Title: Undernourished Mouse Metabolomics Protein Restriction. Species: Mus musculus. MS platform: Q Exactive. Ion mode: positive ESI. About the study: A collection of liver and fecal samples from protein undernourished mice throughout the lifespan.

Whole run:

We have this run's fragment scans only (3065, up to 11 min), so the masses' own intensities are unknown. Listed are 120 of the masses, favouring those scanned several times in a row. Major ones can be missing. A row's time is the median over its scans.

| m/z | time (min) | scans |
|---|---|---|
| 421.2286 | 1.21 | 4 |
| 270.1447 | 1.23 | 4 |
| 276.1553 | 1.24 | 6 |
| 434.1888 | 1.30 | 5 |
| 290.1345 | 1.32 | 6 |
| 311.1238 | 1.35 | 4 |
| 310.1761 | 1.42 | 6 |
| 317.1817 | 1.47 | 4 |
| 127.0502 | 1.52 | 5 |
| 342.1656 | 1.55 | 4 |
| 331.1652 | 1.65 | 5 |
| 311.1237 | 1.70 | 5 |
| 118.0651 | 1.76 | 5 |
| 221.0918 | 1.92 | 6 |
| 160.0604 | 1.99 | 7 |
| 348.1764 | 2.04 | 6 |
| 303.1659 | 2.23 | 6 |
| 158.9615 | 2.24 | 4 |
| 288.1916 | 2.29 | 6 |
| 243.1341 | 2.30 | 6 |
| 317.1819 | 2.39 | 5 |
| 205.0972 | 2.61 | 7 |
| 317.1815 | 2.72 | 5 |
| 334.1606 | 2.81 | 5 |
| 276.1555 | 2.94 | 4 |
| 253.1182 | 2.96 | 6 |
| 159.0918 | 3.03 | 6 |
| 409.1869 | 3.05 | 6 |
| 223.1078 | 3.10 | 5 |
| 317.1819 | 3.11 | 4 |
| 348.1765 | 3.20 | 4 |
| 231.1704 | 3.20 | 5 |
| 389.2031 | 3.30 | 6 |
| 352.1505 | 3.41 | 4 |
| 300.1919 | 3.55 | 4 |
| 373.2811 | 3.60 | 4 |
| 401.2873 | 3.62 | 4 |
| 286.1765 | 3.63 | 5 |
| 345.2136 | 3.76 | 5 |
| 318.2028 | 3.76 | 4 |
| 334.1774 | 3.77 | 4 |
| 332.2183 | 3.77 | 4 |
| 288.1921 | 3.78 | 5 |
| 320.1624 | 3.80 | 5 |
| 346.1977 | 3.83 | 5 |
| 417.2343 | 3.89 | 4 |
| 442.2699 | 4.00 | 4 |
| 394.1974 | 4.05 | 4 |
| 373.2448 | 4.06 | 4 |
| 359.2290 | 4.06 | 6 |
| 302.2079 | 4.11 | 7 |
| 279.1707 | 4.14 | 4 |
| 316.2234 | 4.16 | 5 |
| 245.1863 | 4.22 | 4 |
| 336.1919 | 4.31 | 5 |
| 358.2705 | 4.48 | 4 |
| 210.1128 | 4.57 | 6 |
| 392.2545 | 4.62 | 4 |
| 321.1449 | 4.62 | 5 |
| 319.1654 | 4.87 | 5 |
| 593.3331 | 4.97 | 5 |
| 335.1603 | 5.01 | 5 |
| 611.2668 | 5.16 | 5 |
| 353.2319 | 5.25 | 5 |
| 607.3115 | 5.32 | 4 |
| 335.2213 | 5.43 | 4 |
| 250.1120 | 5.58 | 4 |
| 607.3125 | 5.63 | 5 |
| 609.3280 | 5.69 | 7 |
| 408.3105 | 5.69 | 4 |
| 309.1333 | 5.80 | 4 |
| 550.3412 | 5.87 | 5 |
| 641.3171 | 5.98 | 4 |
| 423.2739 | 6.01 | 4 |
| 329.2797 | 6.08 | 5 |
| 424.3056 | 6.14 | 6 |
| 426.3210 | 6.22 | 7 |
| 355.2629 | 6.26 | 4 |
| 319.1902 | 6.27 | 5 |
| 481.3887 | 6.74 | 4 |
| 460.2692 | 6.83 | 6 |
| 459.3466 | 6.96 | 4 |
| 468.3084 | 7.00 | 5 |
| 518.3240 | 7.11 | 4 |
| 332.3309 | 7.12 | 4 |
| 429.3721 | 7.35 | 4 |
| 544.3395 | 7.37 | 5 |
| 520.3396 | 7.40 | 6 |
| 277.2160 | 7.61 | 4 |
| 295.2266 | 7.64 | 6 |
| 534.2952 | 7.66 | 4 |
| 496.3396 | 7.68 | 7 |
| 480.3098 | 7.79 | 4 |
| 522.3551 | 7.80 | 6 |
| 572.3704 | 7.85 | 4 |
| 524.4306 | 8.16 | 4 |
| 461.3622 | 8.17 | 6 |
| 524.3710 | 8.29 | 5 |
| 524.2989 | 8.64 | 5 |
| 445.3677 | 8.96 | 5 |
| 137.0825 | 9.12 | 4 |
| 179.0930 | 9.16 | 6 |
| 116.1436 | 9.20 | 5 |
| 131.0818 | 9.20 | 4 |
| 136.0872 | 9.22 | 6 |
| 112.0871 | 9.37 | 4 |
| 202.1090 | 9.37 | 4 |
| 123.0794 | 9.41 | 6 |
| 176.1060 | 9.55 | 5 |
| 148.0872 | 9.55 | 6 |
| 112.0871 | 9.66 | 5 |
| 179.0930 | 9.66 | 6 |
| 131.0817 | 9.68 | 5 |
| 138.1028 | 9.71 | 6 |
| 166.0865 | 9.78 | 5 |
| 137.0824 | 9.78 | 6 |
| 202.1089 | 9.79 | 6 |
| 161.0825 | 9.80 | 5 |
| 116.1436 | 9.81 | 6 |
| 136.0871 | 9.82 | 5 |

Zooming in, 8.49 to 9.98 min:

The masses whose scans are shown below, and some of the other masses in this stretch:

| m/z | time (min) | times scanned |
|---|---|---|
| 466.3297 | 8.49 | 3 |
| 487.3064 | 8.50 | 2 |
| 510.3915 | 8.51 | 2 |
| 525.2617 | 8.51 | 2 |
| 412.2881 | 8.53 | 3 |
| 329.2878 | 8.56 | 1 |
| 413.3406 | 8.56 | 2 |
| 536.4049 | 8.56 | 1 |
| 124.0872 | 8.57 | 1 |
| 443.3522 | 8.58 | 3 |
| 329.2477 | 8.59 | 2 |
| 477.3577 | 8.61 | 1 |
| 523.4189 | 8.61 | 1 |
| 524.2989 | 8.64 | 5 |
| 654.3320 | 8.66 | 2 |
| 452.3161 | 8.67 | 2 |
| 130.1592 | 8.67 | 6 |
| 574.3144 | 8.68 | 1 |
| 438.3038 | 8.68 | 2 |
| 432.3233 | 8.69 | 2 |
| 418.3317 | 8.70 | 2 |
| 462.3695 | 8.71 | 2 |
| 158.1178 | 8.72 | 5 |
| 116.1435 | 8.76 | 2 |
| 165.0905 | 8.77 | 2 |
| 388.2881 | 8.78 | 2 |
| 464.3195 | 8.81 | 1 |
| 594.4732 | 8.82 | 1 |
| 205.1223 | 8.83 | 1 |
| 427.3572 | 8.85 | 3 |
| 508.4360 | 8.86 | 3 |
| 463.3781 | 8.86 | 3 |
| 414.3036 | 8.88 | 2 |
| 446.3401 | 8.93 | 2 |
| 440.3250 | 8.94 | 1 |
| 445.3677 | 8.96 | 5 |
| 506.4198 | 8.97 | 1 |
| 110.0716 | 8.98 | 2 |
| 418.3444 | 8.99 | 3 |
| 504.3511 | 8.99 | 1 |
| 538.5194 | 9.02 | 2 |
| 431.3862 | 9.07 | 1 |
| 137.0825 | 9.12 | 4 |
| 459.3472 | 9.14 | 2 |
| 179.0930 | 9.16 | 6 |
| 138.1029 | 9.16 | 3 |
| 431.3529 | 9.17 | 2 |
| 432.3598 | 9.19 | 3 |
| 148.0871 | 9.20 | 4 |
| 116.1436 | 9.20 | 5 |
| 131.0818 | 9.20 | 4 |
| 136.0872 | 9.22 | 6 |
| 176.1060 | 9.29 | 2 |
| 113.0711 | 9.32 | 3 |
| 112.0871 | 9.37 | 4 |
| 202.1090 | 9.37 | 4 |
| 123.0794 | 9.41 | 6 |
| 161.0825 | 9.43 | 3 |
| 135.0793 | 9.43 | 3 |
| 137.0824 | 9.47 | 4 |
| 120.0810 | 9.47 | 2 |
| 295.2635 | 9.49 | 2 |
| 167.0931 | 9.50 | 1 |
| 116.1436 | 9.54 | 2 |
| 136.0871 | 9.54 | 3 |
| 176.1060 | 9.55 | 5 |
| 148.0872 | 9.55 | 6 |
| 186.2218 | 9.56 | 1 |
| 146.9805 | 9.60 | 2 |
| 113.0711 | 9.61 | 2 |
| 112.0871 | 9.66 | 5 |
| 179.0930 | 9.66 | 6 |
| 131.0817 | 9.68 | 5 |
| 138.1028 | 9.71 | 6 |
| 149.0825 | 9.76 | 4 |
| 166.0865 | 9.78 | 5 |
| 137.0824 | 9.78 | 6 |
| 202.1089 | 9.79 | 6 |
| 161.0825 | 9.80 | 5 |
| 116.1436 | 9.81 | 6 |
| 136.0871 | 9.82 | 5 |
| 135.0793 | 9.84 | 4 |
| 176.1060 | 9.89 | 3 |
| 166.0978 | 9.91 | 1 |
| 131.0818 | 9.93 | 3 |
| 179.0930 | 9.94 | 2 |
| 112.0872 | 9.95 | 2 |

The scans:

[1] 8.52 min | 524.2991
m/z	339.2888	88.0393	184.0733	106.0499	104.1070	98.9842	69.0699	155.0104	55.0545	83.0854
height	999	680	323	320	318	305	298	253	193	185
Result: Likely the lipid LPS 18:1 (C24H46NO9P, [M+H]+).
Annotated peaks:
339.2888 C21H39O3+
184.0733 C5H15NO4P+
155.0104 C3H8O5P+
106.0499 C3H8NO3+
104.1070 C5H14NO+
98.9842 H4O4P+
88.0393 C3H6NO2+
83.0854 C6H11+
69.0699 C5H9+
55.0545 C4H7+

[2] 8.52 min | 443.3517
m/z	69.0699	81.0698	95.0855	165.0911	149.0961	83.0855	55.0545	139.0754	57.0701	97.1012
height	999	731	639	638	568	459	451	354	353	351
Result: By mass alone: 149.0961 C10H13O+, 97.1012 C7H13+, 95.0855 C7H11+, 83.0855 C6H11+, 81.0698 C6H9+, 69.0699 C5H9+, 57.0701 C4H9+, 55.0545 C4H7+.

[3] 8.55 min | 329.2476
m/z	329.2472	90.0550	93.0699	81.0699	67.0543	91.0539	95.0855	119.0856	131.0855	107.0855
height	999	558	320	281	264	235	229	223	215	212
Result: Ion formula C22H33O2+; adduct and structure open. Likely class: Fatty Acyls.
Annotated peaks:
329.2472 C22H33O2+ precursor
131.0855 C10H11+
119.0856 C9H11+
107.0855 C8H11+
95.0855 C7H11+
93.0699 C7H9+
91.0539 C7H7+
81.0699 C6H9+
67.0543 C5H7+

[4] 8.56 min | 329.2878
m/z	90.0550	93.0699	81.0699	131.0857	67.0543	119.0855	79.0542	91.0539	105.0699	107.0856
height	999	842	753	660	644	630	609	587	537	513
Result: [M+H]+ of C19H37NO3; a weak lead is Ala-C16:0, CCCCCCCCCCCCCCCC(=O)NC(C)C(=O)O or something close to it. What was isolated is the M+1 isotope of that ion.

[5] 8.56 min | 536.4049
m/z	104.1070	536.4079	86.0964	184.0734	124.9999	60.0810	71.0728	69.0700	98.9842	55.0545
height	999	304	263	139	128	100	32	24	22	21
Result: Likely the lipid LPC O-20:1 (C28H58NO6P, [M+H]+).
Annotated peaks:
536.4079 C28H59NO6P+ precursor
184.0734 C5H15NO4P+
124.9999 C2H6O4P+
104.1070 C5H14NO+
86.0964 C5H12N+
60.0810 C3H10N+

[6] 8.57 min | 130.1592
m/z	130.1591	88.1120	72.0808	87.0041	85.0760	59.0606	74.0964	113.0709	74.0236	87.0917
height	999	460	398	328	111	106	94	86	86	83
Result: Ion formula C8H20N+; adduct and structure open.

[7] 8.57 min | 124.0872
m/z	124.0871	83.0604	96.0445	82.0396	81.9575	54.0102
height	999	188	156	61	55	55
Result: Ion formula C6H10N3+; adduct and structure open.

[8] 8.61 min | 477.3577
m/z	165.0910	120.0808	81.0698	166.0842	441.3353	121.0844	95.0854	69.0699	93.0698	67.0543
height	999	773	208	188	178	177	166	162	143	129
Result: Precursor loses 2 H2O to 441.3353. By mass alone: 120.0808 C8H10N+, 95.0854 C7H11+, 93.0698 C7H9+, 81.0698 C6H9+, 69.0699 C5H9+, 67.0543 C5H7+.

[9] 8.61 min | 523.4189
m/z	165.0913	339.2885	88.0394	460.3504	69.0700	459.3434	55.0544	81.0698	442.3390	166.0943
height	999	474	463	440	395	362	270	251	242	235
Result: Ion formula probably C31H56NO5+. What was isolated is the M+1 isotope of that ion.

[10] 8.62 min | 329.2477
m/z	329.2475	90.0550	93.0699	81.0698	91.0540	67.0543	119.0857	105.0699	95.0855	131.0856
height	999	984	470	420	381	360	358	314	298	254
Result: Ion formula C22H33O2+; adduct and structure open. Likely class: Fatty Acyls.
Annotated peaks:
329.2475 C22H33O2+ precursor
131.0856 C10H11+
119.0857 C9H11+
105.0699 C8H9+
95.0855 C7H11+
93.0699 C7H9+
91.0540 C7H7+
81.0698 C6H9+
67.0543 C5H7+

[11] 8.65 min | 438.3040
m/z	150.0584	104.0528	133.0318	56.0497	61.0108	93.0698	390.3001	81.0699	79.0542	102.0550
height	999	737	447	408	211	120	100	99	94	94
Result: Likely the lipid FA 20:3 amide of methionine (C25H43NO3S, [M+H]+).
Annotated peaks:
390.3001 C24H40NO3+ (loss of CH4S)
150.0584 C5H12NO2S+
133.0318 C5H9O2S+
104.0528 C4H10NS+
102.0550 C4H8NO2+
93.0698 C7H9+
81.0699 C6H9+
79.0542 C6H7+
61.0108 C2H5S+
56.0497 C3H6N+

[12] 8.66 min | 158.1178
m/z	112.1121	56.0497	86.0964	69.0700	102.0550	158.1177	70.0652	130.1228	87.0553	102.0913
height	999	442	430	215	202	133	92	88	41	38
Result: Likely formula C8H15NO2 ([M+H]+, ion C8H16NO2+). Likely class: Carboxylic acids and derivatives.
Structure candidates for C8H15NO2 [M+H]+, most likely first:
2-(ethenylamino)-4-methylpentanoic acid, C=CNC(CC(C)C)C(=O)O (0.13)
2-methyl-4-(2-methylpropyl)-1,3-oxazolidin-5-one, CC(C)CC1NC(C)OC1=O (0.04)
something else (0.83)
Annotated peaks:
158.1177 C8H16NO2+ precursor
130.1228 C7H16NO+ (loss of CO)
112.1121 C7H14N+ (loss of CH2O2)
102.0550 C4H8NO2+ (loss of C4H8)
86.0964 C5H12N+ (loss of C3H4O2)
70.0652 C4H8N+ (loss of C4H8O2)
69.0700 C5H9+ (loss of C3H7NO2)
56.0497 C3H6N+

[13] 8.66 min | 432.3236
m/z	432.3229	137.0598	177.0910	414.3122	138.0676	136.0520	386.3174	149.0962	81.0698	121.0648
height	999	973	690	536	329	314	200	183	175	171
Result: Formula candidates: C23H47NO4P+, score 0.58; C25H42N3O3+, score 0.31. The first would be C23H46NO4P as [M+H]+. Assuming C23H47NO4P+: assigned product ions: 414.3122 C23H45NO3P+, 149.0962 C10H13O+, 121.0648 C8H9O+, 81.0698 C6H9+. Precursor loses H2O to 414.3122, CH2O2 to 386.3174.

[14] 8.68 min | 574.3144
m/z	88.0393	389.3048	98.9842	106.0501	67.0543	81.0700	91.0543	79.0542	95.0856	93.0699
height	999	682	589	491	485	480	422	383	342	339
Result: Tentatively the lipid LPS 22:4 (C28H48NO9P, [M+H]+).
Annotated peaks:
389.3048 C25H41O3+
106.0501 C3H8NO3+
98.9842 H4O4P+
95.0856 C7H11+
93.0699 C7H9+
91.0543 C7H7+
88.0393 C3H6NO2+
81.0700 C6H9+
79.0542 C6H7+
67.0543 C5H7+

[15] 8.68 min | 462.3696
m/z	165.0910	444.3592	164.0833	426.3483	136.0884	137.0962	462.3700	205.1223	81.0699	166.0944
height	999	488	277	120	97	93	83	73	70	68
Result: Formula candidates: C27H48N3O3+, score 0.73; C25H53NO4P+, score 0.25. The first would be C27H47N3O3 as [M+H]+. Assuming C27H48N3O3+: peaks explained: 444.3592 C27H46N3O2+, 426.3483 C27H44N3O+, 205.1223 C13H17O2+, 165.0910 C10H13O2+, 137.0962 C9H13O+, 81.0699 C6H9+. Precursor loses H2O to 444.3592, 2 H2O to 426.3483.

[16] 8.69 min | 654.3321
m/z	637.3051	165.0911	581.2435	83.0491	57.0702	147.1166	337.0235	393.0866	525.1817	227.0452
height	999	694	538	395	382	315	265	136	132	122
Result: Ion formula probably C33H54NO8P2+.
Structure candidates for C33H50O8P2 [M+NH4]+, most likely first:
CC(C)(C)c1ccc(OP2(=O)OCC3(CO2)COP(=O)(Oc2ccc(C(C)(C)C)cc2C(C)(C)C)OC3)c(C(C)(C)C)c1 (0.51)
something else (0.49)
Annotated peaks:
637.3051 C33H51O8P2+ (loss of NH3)
581.2435 C29H43O8P2+ (loss of C4H11N)
525.1817 C25H35O8P2+
393.0866 C15H23O8P2+
337.0235 C11H15O8P2+
165.0911 C10H13O2+
147.1166 C11H15+
83.0491 C5H7O+
57.0702 C4H9+

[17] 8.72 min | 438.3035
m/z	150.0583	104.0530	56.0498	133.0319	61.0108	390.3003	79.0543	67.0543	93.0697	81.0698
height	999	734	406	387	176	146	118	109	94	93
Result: Likely the lipid FA 20:3 amide of methionine (C25H43NO3S, [M+H]+).
Annotated peaks:
390.3003 C24H40NO3+ (loss of CH4S)
150.0583 C5H12NO2S+
133.0319 C5H9O2S+
104.0530 C4H10NS+
93.0697 C7H9+
81.0698 C6H9+
79.0543 C6H7+
67.0543 C5H7+
61.0108 C2H5S+
56.0498 C3H6N+

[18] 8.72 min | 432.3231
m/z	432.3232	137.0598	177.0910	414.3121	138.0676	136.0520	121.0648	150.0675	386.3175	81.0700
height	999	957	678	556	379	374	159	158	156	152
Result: Formula candidates: C25H42N3O3+, score 0.76. The first would be C25H41N3O3 as [M+H]+. Assuming C25H42N3O3+: assigned product ions: 414.3121 C25H40N3O2+, 386.3175 C24H40N3O+, 177.0910 C11H13O2+, 137.0598 C8H9O2+, 121.0648 C8H9O+, 81.0700 C6H9+. Precursor loses H2O to 414.3121, CH2O2 to 386.3175.

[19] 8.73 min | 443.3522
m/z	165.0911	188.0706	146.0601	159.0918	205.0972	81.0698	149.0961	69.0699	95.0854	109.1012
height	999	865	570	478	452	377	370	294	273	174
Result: Ion formula C29H47O3+; adduct and structure open. Likely class: Prenol lipids. A better scan would help confirm this.
Annotated peaks:
165.0911 C10H13O2+
149.0961 C10H13O+
109.1012 C8H13+
95.0854 C7H11+
81.0698 C6H9+
69.0699 C5H9+

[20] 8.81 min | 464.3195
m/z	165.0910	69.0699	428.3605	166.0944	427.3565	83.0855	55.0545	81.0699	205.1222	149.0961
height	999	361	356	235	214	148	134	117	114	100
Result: By mass alone: 149.0961 C10H13O+, 83.0855 C6H11+, 81.0699 C6H9+, 69.0699 C5H9+, 55.0545 C4H7+.

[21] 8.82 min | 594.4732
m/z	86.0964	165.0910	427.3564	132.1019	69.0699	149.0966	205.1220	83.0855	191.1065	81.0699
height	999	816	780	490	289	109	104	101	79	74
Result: By mass alone: 149.0966 C10H13O+, 132.1019 C6H14NO2+, 86.0964 C5H12N+, 83.0855 C6H11+, 81.0699 C6H9+, 69.0699 C5H9+.

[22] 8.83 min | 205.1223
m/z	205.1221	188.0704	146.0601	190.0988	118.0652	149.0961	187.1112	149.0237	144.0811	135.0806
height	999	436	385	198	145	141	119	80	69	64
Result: Likely formula C13H16O2 ([M+H]+, ion C13H17O2+).

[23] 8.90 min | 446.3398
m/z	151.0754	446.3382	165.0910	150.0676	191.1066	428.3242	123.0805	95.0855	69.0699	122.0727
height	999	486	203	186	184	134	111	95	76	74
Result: Formula candidates: C24H49NO4P+, score 0.19. By mass alone: 123.0805 C8H11O+, 95.0855 C7H11+, 69.0699 C5H9+.

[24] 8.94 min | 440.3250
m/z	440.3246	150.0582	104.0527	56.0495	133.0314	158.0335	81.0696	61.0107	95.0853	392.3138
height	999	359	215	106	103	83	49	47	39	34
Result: By mass alone: 95.0853 C7H11+, 81.0696 C6H9+, 56.0495 C3H6N+.

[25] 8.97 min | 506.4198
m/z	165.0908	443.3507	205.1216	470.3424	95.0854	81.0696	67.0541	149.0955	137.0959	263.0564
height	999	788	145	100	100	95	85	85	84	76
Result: Ion formula probably C31H56NO4+.
Structure candidates for C31H52O4 [M+NH4]+, most likely first:
CCOC(=O)C(C)CCCC(C)CCCC(C)CCCC1(C)CCc2c(C)c(O)c(C)c(C)c2O1 (in silico) (0.16)
something else (0.84)
Annotated peaks:
443.3507 C29H47O3+
205.1216 C13H17O2+
165.0908 C10H13O2+
149.0955 C10H13O+
137.0959 C9H13O+
95.0854 C7H11+
81.0696 C6H9+
67.0541 C5H7+

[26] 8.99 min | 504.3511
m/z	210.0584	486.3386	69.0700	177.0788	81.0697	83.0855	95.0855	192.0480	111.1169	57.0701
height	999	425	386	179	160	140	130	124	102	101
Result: By mass alone: 111.1169 C8H15+, 95.0855 C7H11+, 83.0855 C6H11+, 81.0697 C6H9+, 69.0700 C5H9+, 57.0701 C4H9+.

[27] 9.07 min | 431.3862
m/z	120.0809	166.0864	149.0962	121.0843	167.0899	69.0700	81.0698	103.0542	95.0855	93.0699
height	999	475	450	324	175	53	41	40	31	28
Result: By mass alone: 149.0962 C10H13O+, 120.0809 C8H10N+, 69.0700 C5H9+.

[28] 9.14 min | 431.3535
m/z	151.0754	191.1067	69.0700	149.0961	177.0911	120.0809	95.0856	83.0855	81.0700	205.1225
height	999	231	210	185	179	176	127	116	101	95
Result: Formula candidates: C28H47O3+, score 0.81. Assuming C28H47O3+: peaks explained: 205.1225 C13H17O2+, 191.1067 C12H15O2+, 177.0911 C11H13O2+, 151.0754 C9H11O2+, 149.0961 C10H13O+, 95.0856 C7H11+, 83.0855 C6H11+, 81.0700 C6H9+, 69.0700 C5H9+.

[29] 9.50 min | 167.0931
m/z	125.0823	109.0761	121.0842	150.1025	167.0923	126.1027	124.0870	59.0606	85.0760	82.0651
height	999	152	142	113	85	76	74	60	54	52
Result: Likely formula C7H10N4O ([M+H]+, ion C7H11N4O+). Likely class: Organonitrogen compounds.
Structure candidates for C7H10N4O [M+H]+, most likely first:
CC(=O)Nc1nc(C)nc(C)n1 (in silico) (0.09)
CC(=O)Nc1nnc(C)c(C)n1 (in silico) (0.05)
N-(4-amino-2-methylpyrimidin-5-yl)acetamide, CC(=O)Nc1cnc(C)nc1N (0.04)
something else (0.82)
Annotated peaks:
167.0923 C7H11N4O+ precursor
125.0823 C5H9N4+ (loss of C2H2O)
124.0870 C6H10N3+ (loss of HNCO)
109.0761 C6H9N2+ (loss of CH2N2O)
85.0760 C4H9N2+ (loss of C3H2N2O)
82.0651 C5H8N+ (loss of C2H3N3O)
59.0606 C2H7N2+

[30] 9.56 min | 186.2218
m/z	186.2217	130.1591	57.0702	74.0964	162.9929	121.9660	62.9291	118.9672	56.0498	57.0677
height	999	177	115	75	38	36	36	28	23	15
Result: Ion formula C12H28N+; adduct and structure open. Likely class: Organonitrogen compounds. A better scan would help confirm this.
Annotated peaks:
186.2217 C12H28N+ precursor
130.1591 C8H20N+ (loss of C4H8)
74.0964 C4H12N+
57.0702 C4H9+

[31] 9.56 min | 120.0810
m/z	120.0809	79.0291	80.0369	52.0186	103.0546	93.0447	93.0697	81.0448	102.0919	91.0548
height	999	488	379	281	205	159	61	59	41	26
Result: Ion formula C8H10N+; adduct and structure open. Possibly formed in the source.

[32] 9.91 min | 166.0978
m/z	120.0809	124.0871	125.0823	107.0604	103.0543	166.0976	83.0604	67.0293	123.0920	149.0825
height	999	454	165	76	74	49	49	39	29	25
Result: Likely formula C8H11N3O ([M+H]+, ion C8H12N3O+).

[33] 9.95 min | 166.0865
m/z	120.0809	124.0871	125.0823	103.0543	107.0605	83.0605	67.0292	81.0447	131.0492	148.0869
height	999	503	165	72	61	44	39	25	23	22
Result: Likely Phenylalanine, NC(Cc1ccccc1)C(=O)O (C9H11NO2, [M+H]+). Likely class: Carboxylic acids and derivatives.
Structure candidates for C9H11NO2 [M+H]+, most likely first:
Phenylalanine, NC(Cc1ccccc1)C(=O)O (0.89)
something else (0.11)
Annotated peaks:
120.0809 C8H10N+ phenylalanine immonium
103.0543 C8H7+ (loss of CH5NO2)

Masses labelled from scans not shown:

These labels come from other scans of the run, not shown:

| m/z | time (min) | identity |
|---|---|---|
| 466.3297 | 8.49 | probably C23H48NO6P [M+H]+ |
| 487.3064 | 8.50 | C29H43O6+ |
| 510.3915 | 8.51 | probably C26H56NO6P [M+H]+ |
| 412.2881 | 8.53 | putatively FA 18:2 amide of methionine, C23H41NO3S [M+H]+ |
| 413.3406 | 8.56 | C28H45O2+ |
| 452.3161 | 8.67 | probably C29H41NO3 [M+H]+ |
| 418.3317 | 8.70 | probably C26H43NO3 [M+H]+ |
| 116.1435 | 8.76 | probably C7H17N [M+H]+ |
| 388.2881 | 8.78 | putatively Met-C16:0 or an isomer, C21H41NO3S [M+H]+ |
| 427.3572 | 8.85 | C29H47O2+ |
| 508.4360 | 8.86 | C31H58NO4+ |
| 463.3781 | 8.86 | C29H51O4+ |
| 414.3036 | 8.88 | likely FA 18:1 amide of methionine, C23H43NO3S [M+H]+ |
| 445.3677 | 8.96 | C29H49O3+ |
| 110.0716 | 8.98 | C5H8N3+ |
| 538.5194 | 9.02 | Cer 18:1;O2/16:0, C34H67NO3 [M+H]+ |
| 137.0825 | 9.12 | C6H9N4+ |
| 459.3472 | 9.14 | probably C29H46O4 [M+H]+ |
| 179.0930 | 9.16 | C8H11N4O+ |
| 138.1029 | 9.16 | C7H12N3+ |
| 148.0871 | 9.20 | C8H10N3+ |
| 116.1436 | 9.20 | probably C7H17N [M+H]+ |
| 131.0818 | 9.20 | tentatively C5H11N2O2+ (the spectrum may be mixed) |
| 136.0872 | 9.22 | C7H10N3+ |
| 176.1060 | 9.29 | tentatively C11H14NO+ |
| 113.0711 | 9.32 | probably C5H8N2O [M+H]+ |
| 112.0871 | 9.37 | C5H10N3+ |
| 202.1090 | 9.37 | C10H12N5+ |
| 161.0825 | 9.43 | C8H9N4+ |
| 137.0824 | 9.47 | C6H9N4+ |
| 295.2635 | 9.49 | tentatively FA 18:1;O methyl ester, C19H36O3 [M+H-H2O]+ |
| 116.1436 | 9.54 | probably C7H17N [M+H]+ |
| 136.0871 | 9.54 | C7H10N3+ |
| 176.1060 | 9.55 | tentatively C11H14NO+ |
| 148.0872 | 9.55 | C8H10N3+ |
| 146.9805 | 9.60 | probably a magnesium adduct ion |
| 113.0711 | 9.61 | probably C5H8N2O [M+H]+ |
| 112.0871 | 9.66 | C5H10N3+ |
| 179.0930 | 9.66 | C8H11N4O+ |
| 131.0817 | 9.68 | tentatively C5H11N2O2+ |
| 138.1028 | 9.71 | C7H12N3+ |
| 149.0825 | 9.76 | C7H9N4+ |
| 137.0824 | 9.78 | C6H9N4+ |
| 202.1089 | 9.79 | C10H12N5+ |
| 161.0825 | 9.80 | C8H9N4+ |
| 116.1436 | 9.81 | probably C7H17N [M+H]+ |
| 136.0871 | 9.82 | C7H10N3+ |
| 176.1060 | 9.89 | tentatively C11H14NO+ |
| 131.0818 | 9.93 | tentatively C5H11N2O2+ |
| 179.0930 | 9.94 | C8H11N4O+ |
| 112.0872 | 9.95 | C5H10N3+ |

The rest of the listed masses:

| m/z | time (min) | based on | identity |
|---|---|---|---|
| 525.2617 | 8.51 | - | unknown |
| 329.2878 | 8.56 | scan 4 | perhaps an isotope peak of C19H38NO3+ |
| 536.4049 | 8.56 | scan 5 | likely LPC O-20:1, C28H58NO6P [M+H]+ |
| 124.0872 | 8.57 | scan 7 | probably C6H10N3+ |
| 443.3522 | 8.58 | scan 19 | probably C29H47O3+ |
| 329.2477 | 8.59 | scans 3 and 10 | C22H33O2+ |
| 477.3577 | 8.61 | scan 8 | unknown |
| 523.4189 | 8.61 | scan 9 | perhaps an isotope peak of C31H56NO5+ |
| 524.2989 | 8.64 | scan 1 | likely LPS 18:1, C24H46NO9P [M+H]+ |
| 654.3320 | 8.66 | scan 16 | tentatively C33H54NO8P2+ |
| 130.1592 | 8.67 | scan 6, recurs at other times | probably C8H20N+ (perhaps background, or a peak's tail) |
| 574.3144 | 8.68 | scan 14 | tentatively LPS 22:4, C28H48NO9P [M+H]+ |
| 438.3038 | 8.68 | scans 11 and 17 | likely FA 20:3 amide of methionine, C25H43NO3S [M+H]+ |
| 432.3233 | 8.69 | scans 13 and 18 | unknown |
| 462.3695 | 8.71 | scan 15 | unknown |
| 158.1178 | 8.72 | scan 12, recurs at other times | probably C8H15NO2 [M+H]+ (perhaps background, or a peak's tail) |
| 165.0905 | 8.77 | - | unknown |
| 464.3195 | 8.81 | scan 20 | unknown |
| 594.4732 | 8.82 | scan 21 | unknown |
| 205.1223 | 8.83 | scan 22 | probably C13H16O2 [M+H]+ |
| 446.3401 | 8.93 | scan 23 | unknown |
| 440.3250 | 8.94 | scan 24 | unknown |
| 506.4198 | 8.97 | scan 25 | tentatively C31H56NO4+ |
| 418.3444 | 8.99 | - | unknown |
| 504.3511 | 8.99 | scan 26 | unknown |
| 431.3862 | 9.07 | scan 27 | unknown |
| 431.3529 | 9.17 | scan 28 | unknown |
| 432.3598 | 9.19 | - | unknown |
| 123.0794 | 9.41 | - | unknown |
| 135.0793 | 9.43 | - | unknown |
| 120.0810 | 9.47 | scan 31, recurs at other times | probably C8H10N+ (perhaps background, or a peak's tail) |
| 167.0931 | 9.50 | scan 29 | probably C7H10N4O [M+H]+ |
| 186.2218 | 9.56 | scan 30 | probably C12H28N+ |
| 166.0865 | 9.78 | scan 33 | likely Phenylalanine, C9H11NO2 [M+H]+ |
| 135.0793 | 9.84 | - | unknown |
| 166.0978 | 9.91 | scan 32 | probably C8H11N3O [M+H]+ |